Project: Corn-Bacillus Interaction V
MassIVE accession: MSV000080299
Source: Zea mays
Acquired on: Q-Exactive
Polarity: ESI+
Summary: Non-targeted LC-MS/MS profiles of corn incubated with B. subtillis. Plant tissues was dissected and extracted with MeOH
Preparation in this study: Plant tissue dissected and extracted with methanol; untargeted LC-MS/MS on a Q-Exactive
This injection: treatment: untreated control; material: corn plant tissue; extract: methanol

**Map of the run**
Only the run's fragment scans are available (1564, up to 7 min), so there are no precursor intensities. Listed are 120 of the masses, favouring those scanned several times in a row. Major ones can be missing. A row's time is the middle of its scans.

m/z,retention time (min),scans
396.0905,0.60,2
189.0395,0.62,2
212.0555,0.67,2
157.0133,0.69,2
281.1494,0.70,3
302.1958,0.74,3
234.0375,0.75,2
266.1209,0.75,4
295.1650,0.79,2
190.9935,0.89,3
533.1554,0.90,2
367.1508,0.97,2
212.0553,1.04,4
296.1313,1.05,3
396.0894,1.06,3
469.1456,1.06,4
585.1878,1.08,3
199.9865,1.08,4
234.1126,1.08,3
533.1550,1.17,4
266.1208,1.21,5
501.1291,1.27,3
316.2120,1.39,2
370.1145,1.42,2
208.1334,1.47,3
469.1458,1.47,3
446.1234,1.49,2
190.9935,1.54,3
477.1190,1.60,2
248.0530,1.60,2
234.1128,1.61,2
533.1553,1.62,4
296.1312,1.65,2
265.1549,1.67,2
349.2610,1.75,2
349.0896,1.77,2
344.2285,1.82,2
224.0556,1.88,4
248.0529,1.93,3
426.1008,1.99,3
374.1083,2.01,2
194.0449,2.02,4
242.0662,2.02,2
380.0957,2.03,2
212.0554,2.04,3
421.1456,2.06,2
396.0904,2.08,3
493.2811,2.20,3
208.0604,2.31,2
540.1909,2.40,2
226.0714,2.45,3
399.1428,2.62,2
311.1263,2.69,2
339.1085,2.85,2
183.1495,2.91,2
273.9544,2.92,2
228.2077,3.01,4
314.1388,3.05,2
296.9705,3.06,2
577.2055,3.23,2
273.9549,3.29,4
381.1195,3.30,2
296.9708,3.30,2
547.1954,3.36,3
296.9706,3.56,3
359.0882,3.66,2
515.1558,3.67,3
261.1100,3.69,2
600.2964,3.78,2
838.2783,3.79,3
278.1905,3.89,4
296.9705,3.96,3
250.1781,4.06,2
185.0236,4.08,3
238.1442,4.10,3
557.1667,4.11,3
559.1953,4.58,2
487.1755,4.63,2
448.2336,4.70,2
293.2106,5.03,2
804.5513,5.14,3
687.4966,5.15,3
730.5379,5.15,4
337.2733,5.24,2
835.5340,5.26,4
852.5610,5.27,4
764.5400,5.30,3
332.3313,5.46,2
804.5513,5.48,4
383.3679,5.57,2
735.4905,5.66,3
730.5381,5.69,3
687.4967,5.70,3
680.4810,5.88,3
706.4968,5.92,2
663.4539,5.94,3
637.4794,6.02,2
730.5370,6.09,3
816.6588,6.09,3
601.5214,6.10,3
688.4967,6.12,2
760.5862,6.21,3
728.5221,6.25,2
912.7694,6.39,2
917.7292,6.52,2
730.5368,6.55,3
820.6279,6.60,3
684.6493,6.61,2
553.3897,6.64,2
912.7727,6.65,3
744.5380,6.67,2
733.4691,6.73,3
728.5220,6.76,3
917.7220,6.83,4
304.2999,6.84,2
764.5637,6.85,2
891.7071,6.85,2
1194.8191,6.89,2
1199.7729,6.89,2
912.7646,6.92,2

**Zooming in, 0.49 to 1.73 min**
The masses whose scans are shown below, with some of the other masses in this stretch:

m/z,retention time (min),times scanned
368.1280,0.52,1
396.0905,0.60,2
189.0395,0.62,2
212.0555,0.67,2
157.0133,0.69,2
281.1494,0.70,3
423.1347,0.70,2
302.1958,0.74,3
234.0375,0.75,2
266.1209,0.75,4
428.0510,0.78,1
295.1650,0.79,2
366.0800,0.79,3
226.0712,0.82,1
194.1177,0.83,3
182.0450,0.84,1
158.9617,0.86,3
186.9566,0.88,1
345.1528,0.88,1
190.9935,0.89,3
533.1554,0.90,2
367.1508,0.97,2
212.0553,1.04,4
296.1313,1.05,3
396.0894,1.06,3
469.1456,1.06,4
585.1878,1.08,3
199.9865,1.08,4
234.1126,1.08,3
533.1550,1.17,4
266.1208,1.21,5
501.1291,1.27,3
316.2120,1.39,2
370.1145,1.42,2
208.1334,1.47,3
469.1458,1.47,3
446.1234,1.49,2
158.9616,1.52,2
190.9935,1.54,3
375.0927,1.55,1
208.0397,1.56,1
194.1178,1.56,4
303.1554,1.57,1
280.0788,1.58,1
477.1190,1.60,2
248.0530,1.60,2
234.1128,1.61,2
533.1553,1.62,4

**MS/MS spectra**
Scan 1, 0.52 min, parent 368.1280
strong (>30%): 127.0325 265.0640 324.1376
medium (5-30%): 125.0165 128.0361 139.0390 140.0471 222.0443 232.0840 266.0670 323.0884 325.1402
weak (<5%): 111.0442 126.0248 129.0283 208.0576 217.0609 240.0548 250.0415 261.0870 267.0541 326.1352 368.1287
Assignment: Formula candidates: C16H22N3O5S+, score 0.40. Mass differences fit CO2 to 324.1376. Low-mass fragments fit 139.0390 C7H7O3+.

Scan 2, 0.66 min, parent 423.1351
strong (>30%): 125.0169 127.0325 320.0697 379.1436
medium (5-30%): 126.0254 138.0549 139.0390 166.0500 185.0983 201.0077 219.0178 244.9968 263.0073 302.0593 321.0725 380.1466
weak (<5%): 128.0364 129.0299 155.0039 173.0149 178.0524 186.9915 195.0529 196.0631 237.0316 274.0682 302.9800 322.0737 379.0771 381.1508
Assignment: Low-mass fragments fit 139.0390 C7H7O3+, 138.0549 C7H8NO2+.

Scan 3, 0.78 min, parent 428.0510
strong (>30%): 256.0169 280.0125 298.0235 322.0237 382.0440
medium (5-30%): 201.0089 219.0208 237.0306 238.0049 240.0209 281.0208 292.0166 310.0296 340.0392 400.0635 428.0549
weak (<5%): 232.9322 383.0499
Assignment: Likely metal adduct ion. Estimated probability 0.63.

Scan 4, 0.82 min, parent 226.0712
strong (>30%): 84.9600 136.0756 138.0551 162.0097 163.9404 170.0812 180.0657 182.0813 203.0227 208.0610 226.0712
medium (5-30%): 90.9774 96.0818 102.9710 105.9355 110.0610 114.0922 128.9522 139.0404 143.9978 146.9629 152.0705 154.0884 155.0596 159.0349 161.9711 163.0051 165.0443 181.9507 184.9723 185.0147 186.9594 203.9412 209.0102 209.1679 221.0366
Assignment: C10H12NO5+; most likely C10H11NO5 as [M+H]+. No structure assigned. Some main peaks are unassigned, so the spectrum may be mixed.

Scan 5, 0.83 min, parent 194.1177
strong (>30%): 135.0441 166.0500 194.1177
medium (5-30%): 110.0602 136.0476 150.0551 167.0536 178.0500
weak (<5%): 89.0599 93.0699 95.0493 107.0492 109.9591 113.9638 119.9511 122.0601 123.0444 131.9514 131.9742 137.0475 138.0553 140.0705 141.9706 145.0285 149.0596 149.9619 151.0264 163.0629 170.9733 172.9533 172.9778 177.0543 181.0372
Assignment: C11H16NO2+; most likely C11H15NO2 as [M+H]+. No structure assigned. Estimated probability 0.71.
Annotated peaks:
95.0493 = C6H7O+ loss of C5H9NO
107.0492 = C7H7O+ loss of C4H9NO
110.0602 = C6H8NO+ loss of C5H8O
122.0601 = C7H8NO+ loss of C4H8O
123.0444 = C7H7O2+ loss of C4H9N
135.0441 = C8H7O2+ loss of C3H9N
138.0553 = C7H8NO2+ loss of C4H8
150.0551 = C8H8NO2+ loss of C3H8
194.1177 = precursor

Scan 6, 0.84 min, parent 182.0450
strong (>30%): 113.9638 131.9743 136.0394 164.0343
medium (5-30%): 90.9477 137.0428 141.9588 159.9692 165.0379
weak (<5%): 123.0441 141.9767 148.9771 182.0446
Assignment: Composition C8H8NO4+; not identified further. Some main peaks are unassigned, so the spectrum may be mixed.

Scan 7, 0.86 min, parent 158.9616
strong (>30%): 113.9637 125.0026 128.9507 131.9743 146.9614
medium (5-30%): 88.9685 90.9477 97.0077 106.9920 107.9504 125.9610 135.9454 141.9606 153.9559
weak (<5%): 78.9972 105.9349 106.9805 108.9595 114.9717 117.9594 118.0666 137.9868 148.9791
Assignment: Likely salt cluster ion. Estimated probability 0.80.

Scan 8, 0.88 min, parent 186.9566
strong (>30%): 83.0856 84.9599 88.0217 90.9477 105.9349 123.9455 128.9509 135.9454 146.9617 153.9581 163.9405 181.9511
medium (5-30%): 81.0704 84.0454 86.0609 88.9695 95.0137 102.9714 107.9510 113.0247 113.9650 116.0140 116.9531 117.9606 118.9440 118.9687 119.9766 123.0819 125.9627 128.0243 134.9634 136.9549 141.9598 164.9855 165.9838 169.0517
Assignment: Likely inorganic or metal-containing ion. Estimated probability 0.80.

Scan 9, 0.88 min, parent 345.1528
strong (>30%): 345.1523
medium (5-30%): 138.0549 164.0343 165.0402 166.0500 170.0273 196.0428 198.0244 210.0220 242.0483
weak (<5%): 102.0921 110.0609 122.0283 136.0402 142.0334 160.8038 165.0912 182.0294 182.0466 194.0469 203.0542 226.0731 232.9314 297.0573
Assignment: Low-mass fragments fit 138.0549 C7H8NO2+, 102.0921 C5H12NO+.

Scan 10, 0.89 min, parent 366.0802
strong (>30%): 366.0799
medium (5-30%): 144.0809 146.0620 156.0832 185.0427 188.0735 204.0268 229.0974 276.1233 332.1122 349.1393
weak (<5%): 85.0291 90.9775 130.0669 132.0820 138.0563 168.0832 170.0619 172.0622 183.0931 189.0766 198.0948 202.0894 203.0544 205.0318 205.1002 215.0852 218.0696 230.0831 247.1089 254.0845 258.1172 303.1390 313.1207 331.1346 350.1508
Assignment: Reads as calcium adduct ion (CaC14H20N3O4S+). Estimated probability 0.62.

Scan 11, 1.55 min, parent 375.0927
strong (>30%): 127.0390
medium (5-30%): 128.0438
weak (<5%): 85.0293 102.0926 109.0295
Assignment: C15H19O11+; most likely C15H18O11 as [M+H]+. No structure assigned. Estimated probability 0.97.
Chance of each structure for C15H18O11 [M+H]+:
Cc1occc(=O)c1OC1OC(COC(=O)CC(=O)O)C(O)C(O)C1O (in silico) (0.20)
something else (0.80)
Annotated peaks:
127.0390 = C6H7O3+

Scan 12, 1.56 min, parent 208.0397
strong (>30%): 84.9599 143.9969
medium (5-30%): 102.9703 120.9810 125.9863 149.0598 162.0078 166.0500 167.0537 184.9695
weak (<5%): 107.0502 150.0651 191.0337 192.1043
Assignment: Reads as calcium adduct ion (CaC7H10N3O2+). This scan alone may not settle the call. Estimated probability 0.79.

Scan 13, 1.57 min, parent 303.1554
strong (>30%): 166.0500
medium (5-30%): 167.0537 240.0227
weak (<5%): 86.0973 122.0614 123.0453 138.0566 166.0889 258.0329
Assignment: C13H23N2O6+; most likely C13H19NO6 as [M+NH4]+. No structure assigned. This scan alone may not settle the call. Estimated probability 0.71.
Annotated peaks:
166.0500 = C8H8NO3+

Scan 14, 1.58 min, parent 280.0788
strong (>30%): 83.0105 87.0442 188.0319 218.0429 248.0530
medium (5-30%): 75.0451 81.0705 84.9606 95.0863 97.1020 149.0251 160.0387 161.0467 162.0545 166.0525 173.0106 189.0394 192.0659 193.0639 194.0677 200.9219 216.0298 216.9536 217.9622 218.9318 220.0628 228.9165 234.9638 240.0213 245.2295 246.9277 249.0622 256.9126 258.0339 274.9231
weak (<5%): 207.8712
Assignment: Mass differences fit CH4O to 248.0530. Low-mass fragments fit 97.1020 C7H13+, 95.0863 C7H11+, 87.0442 C4H7O2+, 81.0705 C6H9+.

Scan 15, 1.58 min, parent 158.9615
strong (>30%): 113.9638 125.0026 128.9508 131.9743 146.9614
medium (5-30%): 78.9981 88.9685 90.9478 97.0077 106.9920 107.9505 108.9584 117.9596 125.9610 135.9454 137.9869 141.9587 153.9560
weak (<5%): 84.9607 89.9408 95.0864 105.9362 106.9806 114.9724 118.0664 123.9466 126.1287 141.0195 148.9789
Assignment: Likely salt cluster ion. Estimated probability 0.80.

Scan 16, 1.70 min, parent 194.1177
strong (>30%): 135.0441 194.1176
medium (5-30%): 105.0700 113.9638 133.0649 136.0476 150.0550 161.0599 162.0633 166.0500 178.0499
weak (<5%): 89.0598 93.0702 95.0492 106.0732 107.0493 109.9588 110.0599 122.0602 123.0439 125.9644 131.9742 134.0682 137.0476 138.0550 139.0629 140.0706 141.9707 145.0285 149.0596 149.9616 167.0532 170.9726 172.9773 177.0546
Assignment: C11H16NO2+; most likely C11H15NO2 as [M+H]+. No structure assigned. Estimated probability 0.70.
Annotated peaks:
105.0700 = C8H9+ loss of C3H7NO2
107.0493 = C7H7O+ loss of C4H9NO
133.0649 = C9H9O+ loss of C2H7NO
135.0441 = C8H7O2+ loss of C3H9N
140.0706 = C7H10NO2+ loss of C4H6
150.0550 = C8H8NO2+ loss of C3H8
194.1176 = precursor

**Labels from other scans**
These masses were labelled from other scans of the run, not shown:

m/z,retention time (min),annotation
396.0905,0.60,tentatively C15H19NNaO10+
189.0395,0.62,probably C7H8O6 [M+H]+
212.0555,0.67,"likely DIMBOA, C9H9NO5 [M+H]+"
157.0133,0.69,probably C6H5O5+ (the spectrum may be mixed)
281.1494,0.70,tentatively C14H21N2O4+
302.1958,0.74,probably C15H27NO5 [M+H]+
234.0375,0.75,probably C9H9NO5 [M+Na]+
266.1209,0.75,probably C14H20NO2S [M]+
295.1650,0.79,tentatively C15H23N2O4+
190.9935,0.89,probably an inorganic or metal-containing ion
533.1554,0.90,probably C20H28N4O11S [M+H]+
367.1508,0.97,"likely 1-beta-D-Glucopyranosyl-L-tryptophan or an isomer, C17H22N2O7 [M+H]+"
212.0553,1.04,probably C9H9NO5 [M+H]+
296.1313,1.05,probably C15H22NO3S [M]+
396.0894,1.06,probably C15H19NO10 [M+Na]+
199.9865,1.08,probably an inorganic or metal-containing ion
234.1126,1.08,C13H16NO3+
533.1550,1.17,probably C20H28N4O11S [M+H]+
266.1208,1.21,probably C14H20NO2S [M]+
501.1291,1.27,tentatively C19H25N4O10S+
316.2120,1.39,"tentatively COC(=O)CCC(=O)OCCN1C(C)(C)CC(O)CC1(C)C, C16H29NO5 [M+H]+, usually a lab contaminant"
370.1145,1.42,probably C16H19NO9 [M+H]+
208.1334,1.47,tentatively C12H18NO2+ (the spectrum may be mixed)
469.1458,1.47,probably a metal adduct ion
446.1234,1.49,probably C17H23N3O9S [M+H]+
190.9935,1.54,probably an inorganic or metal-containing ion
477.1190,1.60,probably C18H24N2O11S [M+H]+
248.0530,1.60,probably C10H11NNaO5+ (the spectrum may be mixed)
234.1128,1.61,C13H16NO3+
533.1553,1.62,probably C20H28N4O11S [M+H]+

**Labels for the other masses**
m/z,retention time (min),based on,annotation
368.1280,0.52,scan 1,not assigned
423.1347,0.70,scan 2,not assigned
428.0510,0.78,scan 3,probably a metal adduct ion
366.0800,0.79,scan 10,probably a calcium adduct ion
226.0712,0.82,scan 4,probably C10H11NO5 [M+H]+ (the spectrum may be mixed)
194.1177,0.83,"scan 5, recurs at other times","probably C11H15NO2 [M+H]+ (perhaps background, or a peak's tail)"
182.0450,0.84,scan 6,probably C8H8NO4+ (the spectrum may be mixed)
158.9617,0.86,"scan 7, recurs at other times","probably a salt cluster ion (perhaps background, or a peak's tail)"
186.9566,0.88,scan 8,probably an inorganic or metal-containing ion
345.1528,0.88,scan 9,not assigned
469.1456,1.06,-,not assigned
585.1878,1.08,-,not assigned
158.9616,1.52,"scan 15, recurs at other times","probably a salt cluster ion (perhaps background, or a peak's tail)"
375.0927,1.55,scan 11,probably C15H18O11 [M+H]+
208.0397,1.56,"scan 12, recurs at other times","probably a calcium adduct ion (perhaps background, or a peak's tail)"
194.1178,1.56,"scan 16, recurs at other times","probably C11H15NO2 [M+H]+ (perhaps background, or a peak's tail)"
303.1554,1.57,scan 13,probably C13H19NO6 [M+NH4]+
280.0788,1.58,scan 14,not assigned